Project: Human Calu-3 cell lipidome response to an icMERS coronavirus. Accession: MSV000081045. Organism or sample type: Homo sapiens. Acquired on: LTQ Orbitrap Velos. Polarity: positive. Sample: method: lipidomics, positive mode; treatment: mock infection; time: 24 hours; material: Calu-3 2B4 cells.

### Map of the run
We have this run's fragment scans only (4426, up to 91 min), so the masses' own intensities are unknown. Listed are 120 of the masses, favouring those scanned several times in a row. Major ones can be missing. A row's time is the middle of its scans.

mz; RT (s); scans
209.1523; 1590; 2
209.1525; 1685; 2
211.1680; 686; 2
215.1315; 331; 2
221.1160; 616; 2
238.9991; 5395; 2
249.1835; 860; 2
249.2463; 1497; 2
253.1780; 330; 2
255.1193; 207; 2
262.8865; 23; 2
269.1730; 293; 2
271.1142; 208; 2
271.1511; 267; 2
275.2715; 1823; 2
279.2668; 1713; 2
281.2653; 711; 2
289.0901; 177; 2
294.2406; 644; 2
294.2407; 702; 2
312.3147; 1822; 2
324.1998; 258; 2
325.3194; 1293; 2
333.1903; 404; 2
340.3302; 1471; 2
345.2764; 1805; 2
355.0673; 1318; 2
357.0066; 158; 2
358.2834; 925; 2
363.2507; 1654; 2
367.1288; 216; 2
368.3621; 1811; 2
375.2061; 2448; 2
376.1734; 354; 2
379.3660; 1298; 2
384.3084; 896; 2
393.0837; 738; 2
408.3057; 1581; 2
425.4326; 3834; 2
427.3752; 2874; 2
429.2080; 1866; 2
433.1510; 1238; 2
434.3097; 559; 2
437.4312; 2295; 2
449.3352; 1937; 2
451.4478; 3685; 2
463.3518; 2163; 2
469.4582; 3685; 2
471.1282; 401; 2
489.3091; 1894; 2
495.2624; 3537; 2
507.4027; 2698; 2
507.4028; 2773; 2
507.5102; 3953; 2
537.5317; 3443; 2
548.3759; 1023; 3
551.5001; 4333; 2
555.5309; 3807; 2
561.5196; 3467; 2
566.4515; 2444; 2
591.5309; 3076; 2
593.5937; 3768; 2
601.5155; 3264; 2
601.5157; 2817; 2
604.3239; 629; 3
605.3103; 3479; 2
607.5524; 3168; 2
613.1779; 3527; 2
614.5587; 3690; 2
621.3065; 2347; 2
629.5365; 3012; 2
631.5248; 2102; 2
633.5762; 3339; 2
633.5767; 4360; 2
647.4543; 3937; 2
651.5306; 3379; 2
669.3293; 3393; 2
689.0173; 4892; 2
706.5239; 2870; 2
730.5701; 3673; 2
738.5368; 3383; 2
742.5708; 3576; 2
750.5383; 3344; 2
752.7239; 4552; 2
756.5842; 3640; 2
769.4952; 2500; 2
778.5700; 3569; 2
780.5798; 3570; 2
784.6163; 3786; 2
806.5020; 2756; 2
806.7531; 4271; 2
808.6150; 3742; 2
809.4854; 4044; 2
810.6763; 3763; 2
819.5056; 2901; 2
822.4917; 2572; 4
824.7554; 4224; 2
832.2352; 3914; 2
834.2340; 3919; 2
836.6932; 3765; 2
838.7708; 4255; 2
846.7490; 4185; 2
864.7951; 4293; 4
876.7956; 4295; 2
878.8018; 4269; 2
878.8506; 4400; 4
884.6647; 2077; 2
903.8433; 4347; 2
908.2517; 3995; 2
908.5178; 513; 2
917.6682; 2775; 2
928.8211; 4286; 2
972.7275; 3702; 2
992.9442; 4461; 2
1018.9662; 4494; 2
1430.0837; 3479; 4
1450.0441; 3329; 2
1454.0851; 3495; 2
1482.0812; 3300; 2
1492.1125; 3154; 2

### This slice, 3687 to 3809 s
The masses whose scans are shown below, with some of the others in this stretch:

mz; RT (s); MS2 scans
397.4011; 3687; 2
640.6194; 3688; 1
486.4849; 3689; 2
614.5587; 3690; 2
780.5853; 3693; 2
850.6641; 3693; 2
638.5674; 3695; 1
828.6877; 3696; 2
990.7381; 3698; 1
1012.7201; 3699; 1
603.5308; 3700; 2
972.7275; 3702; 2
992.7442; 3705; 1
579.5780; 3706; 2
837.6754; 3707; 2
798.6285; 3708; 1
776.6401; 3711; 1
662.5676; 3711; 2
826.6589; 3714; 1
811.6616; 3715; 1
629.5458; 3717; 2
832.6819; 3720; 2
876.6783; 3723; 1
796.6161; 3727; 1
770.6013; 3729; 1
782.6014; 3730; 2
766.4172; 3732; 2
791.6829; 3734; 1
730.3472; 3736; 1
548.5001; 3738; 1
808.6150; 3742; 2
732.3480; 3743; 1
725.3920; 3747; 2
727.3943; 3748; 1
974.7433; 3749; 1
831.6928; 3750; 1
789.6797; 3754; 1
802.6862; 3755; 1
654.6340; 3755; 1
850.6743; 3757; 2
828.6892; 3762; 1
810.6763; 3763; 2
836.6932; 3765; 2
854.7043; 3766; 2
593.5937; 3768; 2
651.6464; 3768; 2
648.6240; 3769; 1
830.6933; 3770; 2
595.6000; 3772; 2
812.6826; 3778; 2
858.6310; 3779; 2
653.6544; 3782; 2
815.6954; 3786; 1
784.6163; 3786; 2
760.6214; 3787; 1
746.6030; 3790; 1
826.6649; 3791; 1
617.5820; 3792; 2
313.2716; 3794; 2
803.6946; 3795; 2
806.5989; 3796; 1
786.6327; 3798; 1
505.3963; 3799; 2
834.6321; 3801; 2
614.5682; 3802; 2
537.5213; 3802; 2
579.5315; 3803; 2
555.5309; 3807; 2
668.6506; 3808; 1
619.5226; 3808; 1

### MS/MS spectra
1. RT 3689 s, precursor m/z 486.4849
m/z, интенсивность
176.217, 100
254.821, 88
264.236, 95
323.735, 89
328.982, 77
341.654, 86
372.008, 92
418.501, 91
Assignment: Best ion formula, uncertain: C30H64NO3+. This scan alone may not settle the call.

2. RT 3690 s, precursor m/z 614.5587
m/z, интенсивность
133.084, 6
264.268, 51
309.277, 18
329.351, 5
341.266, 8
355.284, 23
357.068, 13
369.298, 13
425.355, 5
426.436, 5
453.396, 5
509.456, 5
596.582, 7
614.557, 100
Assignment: Reads as inorganic or metal-containing ion. This scan alone may not settle the call. Estimated probability 0.78.

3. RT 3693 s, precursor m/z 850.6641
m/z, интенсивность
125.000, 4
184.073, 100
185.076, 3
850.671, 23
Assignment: Ion C50H93NO7P+, likely [M+H]+ of C50H92NO7P; structure open. Estimated probability 0.79.
Fragment ions:
- 184.073 C5H15NO4P+
- 850.671 C50H93NO7P+ precursor

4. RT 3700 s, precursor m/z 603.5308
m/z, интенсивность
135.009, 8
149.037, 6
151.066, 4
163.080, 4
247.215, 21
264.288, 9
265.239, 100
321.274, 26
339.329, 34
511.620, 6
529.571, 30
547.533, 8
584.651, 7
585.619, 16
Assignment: Best ion formula, uncertain: C39H71O4+.

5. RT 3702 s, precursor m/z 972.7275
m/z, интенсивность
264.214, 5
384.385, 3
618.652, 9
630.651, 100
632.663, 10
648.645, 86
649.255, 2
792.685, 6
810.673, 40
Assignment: Ion C54H102NO13+, likely [M+H]+ of C54H101NO13; structure open. This scan alone may not settle the call. Estimated probability 0.92.
Fragment ions:
- 618.652 C42H84NO+
- 630.651 C43H84NO+
- 792.685 C52H90NO4+
- 810.673 C52H90O6+•

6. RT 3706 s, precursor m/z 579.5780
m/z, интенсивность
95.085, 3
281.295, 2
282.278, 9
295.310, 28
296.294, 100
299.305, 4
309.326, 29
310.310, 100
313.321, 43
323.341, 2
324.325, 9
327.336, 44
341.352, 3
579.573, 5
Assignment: [M+H]+ of C37H74N2O2; probably N-[2-(heptadecanoylamino)ethyl]octadecanamide, CCCCCCCCCCCCCCCCCC(=O)NCCNC(=O)CCCCCCCCCCCCCCCC or a near isomer. Estimated probability 0.74.
Fragment ions:
- 282.278 C18H36NO+
- 295.310 C19H39N2+
- 296.294 C19H38NO+
- 309.326 C20H41N2+
- 310.310 C20H40NO+
- 313.321 C19H41N2O+
- 324.325 C21H42NO+
- 327.336 C20H43N2O+

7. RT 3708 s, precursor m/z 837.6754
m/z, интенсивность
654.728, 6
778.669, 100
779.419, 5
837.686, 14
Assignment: Ion C47H95N2NaO6P+, likely [M+Na]+ of C47H95N2O6P; structure open. This scan alone may not settle the call. Estimated probability 0.81.

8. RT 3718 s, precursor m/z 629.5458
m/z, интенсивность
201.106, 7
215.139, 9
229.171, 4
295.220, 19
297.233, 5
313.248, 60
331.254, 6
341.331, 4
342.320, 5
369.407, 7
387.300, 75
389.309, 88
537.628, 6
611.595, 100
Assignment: Composition C41H73O4+; not identified further. This scan alone may not settle the call. Some main peaks are unassigned, so the spectrum may be mixed.

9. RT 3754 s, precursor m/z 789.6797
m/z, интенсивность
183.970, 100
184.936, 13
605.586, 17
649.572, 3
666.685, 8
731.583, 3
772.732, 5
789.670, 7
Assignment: Best ion formula, uncertain: C45H94N2O6P+. Another ion of the same compound would help confirm this. Some main peaks are unassigned, so the spectrum may be mixed.

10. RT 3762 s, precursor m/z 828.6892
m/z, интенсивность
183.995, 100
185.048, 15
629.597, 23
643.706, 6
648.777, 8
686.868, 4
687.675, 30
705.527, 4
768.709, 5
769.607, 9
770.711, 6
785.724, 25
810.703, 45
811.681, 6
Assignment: Best ion formula, uncertain: C48H94NO9+. This scan alone may not settle the call. Some main peaks are unassigned, so the spectrum may be mixed.

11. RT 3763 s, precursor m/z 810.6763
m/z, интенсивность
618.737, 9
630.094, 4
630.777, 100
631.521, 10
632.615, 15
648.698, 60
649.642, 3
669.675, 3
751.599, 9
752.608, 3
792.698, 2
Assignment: Best ion formula, uncertain: C48H92NO8+. Some main peaks are unassigned, so the spectrum may be mixed.

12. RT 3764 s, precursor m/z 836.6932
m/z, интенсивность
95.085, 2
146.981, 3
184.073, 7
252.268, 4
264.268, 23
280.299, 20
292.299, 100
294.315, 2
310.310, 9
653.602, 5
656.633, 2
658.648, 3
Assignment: A weak lead: HexCer 44:3;O2, C50H93NO8, [M+H]+. Estimated probability 0.65.
Fragment ions:
- 252.268 C17H34N+
- 264.268 C18H34N+
- 280.299 C19H38N+
- 292.299 C20H38N+
- 310.310 C20H40NO+

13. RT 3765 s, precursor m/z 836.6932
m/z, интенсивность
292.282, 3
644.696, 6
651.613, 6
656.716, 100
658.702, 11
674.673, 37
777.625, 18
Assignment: Composition C50H94NO8+; not identified further. This scan alone may not settle the call. Estimated probability 0.90.
Fragment ions:
- 674.673 C49H86+•
- 777.625 C47H85O8+ (loss of C3H9N)

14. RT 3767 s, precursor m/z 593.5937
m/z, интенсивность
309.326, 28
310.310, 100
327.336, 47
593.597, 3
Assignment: [M+H]+ of C38H76N2O2; probably CCCCCCCCCCCCCCCCCC(=O)NCCNC(=O)CCCCCCCCCCCCCCCCC or a near isomer. Estimated probability 0.75.
Fragment ions:
- 309.326 C20H41N2+
- 310.310 C20H40NO+
- 327.336 C20H43N2O+
- 593.597 C38H77N2O2+ precursor

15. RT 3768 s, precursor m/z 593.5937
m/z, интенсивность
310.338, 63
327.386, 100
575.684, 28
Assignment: Best ion formula, uncertain: C38H77N2O2+. This scan alone may not settle the call.

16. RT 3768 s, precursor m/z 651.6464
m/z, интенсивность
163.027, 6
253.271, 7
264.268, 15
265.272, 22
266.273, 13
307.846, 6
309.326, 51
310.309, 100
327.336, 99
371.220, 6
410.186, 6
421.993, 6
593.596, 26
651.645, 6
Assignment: Reads as inorganic or metal-containing ion. This scan alone may not settle the call. Estimated probability 0.78.

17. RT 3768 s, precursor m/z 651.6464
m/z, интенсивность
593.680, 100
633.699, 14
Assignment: Reads as inorganic or metal-containing ion. This scan alone may not settle the call. Estimated probability 0.78.

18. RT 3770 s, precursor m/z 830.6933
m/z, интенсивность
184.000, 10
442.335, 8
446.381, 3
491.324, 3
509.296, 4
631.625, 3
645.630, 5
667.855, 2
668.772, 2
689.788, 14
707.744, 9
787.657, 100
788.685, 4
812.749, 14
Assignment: Ion C48H97NO7P+, likely [M+H]+ of C48H96NO7P; structure open. This scan alone may not settle the call. Estimated probability 0.87.
Fragment ions:
- 184.000 C3H7NO6P+
- 787.657 C46H92O7P+ (loss of C2H5N)

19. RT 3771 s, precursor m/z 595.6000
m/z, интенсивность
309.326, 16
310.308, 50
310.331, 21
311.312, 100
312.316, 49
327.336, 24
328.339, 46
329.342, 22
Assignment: Best ion formula, uncertain: C38H77N2O2+. The selected precursor is its M+2 isotope peak.

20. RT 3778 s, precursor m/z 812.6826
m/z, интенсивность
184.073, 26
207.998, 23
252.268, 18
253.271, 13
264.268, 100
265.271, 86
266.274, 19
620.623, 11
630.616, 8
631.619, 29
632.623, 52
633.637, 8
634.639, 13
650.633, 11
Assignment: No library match. Formula: undetermined. Neutral losses: C6H10O5 to 650.633, C6H12O6 to 632.623.

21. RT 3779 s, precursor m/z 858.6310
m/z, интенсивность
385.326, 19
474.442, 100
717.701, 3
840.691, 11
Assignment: A weak lead: PE 46:6, C51H90NO8P, [M+H-H2O]+. Estimated probability 0.59.

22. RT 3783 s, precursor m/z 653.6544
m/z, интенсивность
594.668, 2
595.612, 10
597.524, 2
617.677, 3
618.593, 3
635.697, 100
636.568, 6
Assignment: Reads as inorganic or metal-containing ion. Estimated probability 0.65.

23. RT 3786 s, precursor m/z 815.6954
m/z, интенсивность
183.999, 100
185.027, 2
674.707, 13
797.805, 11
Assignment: A weak lead: SM 42:1;O2, C47H95N2O6P, [M+H]+. Estimated probability 0.67.
Fragment ions:
- 183.999 C3H7NO6P+

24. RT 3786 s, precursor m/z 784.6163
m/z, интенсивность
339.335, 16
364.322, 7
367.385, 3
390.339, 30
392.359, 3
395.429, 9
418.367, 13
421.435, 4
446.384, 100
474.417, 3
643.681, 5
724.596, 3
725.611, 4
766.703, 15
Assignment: Best ion formula, uncertain: C45H87NO7P+. This scan alone may not settle the call.

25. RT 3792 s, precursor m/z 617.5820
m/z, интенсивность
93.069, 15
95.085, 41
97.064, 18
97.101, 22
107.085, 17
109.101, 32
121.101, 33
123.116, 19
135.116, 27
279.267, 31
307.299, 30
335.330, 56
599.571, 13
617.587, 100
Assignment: Best ion formula, uncertain: C41H77O3+. This scan alone may not settle the call. Estimated probability 0.75.
Fragment ions:
- 93.069 C7H9+
- 95.085 C7H11+
- 97.064 C6H9O+
- 97.101 C7H13+
- 107.085 C8H11+
- 109.101 C8H13+
- 121.101 C9H13+
- 123.116 C9H15+
- 135.116 C10H15+
- 279.267 C19H35O+
- 307.299 C21H39O+
- 335.330 C23H43O+
- 617.587 C41H77O3+ precursor

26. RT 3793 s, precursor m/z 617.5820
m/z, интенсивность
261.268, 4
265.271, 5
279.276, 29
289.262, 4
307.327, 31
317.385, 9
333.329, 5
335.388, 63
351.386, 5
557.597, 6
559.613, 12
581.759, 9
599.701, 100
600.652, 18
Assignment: Best ion formula, uncertain: C41H77O3+. This scan alone may not settle the call. Some main peaks are unassigned, so the spectrum may be mixed.

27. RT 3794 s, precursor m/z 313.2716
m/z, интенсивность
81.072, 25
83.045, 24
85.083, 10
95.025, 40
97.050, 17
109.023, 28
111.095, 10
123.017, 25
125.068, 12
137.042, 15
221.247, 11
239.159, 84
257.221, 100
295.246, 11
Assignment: Best ion formula, uncertain: C19H37O3+. This scan alone may not settle the call. Some main peaks are unassigned, so the spectrum may be mixed.

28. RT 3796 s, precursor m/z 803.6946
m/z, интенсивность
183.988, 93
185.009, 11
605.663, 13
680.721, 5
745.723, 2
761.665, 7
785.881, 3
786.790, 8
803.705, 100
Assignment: Best ion formula, uncertain: C46H96N2O6P+.

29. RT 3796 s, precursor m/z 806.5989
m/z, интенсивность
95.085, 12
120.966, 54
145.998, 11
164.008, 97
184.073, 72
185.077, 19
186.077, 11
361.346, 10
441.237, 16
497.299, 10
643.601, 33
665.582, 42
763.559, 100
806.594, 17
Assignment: Best ion formula, uncertain: C45H86NNaO7P+. Estimated probability 0.65.
Fragment ions:
- 95.085 C7H11+
- 145.998 C2H6NNaO3P+
- 164.008 C2H8NNaO4P+
- 361.346 C25H45O+
- 441.237 C21H39NaO6P+
- 665.582 C43H78NaO3+ (loss of C2H8NO4P)
- 763.559 C43H81NaO7P+ (loss of C2H5N)
- 806.594 C45H86NNaO7P+ precursor

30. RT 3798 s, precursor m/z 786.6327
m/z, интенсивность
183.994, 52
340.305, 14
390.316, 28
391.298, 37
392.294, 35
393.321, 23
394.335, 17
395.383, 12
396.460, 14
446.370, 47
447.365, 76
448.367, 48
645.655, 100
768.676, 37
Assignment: A weak lead: PE O-40:2, C45H88NO7P, [M+H]+.

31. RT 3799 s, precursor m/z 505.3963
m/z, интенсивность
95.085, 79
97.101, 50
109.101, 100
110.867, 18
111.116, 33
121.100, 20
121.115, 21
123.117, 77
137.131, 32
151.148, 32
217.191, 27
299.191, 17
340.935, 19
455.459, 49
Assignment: Best ion formula, uncertain: C30H53N2O4+. This scan alone may not settle the call. Estimated probability 0.71.
Fragment ions:
- 95.085 C7H11+
- 97.101 C7H13+
- 109.101 C8H13+
- 111.116 C8H15+
- 123.117 C9H15+
- 137.131 C10H17+
- 151.148 C11H19+
- 217.191 C11H25N2O2+

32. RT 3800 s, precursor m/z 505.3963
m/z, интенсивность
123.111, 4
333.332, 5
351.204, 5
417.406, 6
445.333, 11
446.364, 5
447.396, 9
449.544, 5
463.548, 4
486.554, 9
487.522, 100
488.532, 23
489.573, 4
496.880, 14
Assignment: Best ion formula, uncertain: C30H53N2O4+. This scan alone may not settle the call.

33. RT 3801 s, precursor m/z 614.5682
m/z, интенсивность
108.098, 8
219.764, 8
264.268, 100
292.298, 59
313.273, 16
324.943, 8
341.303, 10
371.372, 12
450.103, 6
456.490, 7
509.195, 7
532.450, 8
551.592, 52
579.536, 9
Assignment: Composition C37H76NO5+; not identified further. This scan alone may not settle the call. Estimated probability 0.95.
Fragment ions:
- 264.268 C18H34N+
- 292.298 C20H38N+
- 313.273 C19H37O3+
- 341.303 C21H41O3+

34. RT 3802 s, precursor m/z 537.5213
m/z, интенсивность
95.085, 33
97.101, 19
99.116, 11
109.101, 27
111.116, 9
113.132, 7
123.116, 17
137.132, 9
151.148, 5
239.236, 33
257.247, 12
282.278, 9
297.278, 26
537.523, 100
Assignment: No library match. Ranked ion formulas (unconfirmed): C35H69O3+ 0.80. If right, neutral C35H68O3, [M+H]+. Under C35H69O3+: assigned ions: 297.278 C19H37O2+, 257.247 C16H33O2+, 239.236 C16H31O+, 151.148 C11H19+, 137.132 C10H17+, 123.116 C9H15+, 113.132 C8H17+, 111.116 C8H15+, 109.101 C8H13+, 99.116 C7H15+, 97.101 C7H13+, 95.085 C7H11+.

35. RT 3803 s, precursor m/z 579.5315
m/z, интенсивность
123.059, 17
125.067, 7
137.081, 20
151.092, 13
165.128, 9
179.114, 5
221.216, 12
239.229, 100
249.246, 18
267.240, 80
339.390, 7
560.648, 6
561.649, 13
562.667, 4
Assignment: Composition C37H71O4+; not identified further. This scan alone may not settle the call.

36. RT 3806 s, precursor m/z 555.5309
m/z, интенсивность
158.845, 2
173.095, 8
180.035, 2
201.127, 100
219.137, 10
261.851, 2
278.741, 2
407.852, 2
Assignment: Best ion formula, uncertain: C35H71O4+. This scan alone may not settle the call.

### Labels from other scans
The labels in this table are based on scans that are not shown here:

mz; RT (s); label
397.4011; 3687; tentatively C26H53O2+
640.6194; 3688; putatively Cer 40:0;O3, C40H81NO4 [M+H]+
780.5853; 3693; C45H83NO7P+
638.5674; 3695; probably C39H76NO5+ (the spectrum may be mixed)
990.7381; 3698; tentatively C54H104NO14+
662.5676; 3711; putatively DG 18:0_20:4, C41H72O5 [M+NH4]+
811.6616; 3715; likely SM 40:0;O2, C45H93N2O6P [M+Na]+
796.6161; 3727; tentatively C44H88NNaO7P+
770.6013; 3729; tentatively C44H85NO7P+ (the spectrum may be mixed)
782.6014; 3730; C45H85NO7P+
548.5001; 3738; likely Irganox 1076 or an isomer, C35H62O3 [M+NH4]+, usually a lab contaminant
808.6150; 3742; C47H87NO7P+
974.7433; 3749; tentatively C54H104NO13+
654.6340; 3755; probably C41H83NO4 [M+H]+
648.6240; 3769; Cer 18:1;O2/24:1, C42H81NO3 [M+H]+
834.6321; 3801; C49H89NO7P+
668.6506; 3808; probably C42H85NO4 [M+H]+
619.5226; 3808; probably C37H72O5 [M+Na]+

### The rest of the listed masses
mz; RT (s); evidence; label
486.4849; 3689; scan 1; tentatively C30H64NO3+
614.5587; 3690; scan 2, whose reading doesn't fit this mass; unlabelled
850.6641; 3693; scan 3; probably C50H92NO7P [M+H]+
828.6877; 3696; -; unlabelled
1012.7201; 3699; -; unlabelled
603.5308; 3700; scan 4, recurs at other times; tentatively C39H71O4+ (perhaps background, or a peak's tail)
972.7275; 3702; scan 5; probably C54H101NO13 [M+H]+
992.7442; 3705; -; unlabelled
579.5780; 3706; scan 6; likely N-[2-(heptadecanoylamino)ethyl]octadecanamide or an isomer, C37H74N2O2 [M+H]+, usually a lab contaminant
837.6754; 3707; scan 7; probably C47H95N2O6P [M+Na]+
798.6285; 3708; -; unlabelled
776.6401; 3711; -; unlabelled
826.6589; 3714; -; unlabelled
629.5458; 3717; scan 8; probably C41H73O4+ (the spectrum may be mixed)
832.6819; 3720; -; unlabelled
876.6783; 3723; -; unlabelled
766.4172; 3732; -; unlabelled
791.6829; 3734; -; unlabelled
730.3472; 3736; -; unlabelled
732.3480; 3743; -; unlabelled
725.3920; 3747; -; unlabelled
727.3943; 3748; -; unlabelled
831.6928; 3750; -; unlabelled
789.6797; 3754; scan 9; tentatively C45H94N2O6P+ (the spectrum may be mixed)
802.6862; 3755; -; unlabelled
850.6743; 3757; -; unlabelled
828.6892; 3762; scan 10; tentatively C48H94NO9+ (the spectrum may be mixed)
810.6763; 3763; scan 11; tentatively C48H92NO8+ (the spectrum may be mixed)
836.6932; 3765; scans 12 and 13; tentatively HexCer 44:3;O2, C50H93NO8 [M+H]+
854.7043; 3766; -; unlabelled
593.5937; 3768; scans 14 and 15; likely CCCCCCCCCCCCCCCCCC(=O)NCCNC(=O)CCCCCCCCCCCCCCCCC or an isomer, C38H76N2O2 [M+H]+, usually a lab contaminant
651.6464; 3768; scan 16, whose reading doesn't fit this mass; unlabelled
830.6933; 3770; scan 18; probably C48H96NO7P [M+H]+
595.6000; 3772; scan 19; perhaps an isotope peak of C38H77N2O2+
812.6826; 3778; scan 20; unlabelled
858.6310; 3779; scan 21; tentatively PE 46:6, C51H90NO8P [M+H-H2O]+
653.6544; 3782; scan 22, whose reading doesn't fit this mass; unlabelled
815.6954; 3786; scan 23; tentatively SM 42:1;O2, C47H95N2O6P [M+H]+
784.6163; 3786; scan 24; tentatively C45H87NO7P+
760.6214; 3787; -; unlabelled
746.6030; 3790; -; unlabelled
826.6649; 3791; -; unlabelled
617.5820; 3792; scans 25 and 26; tentatively C41H77O3+
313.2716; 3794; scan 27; tentatively C19H37O3+ (the spectrum may be mixed)
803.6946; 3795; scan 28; tentatively C46H96N2O6P+
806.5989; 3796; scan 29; tentatively C45H86NNaO7P+
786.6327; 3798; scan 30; tentatively PE O-40:2, C45H88NO7P [M+H]+
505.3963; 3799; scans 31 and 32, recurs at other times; tentatively C30H53N2O4+ (perhaps background, or a peak's tail)
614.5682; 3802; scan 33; probably C37H76NO5+
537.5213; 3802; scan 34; unlabelled
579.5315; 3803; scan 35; probably C37H71O4+
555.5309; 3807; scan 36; tentatively C35H71O4+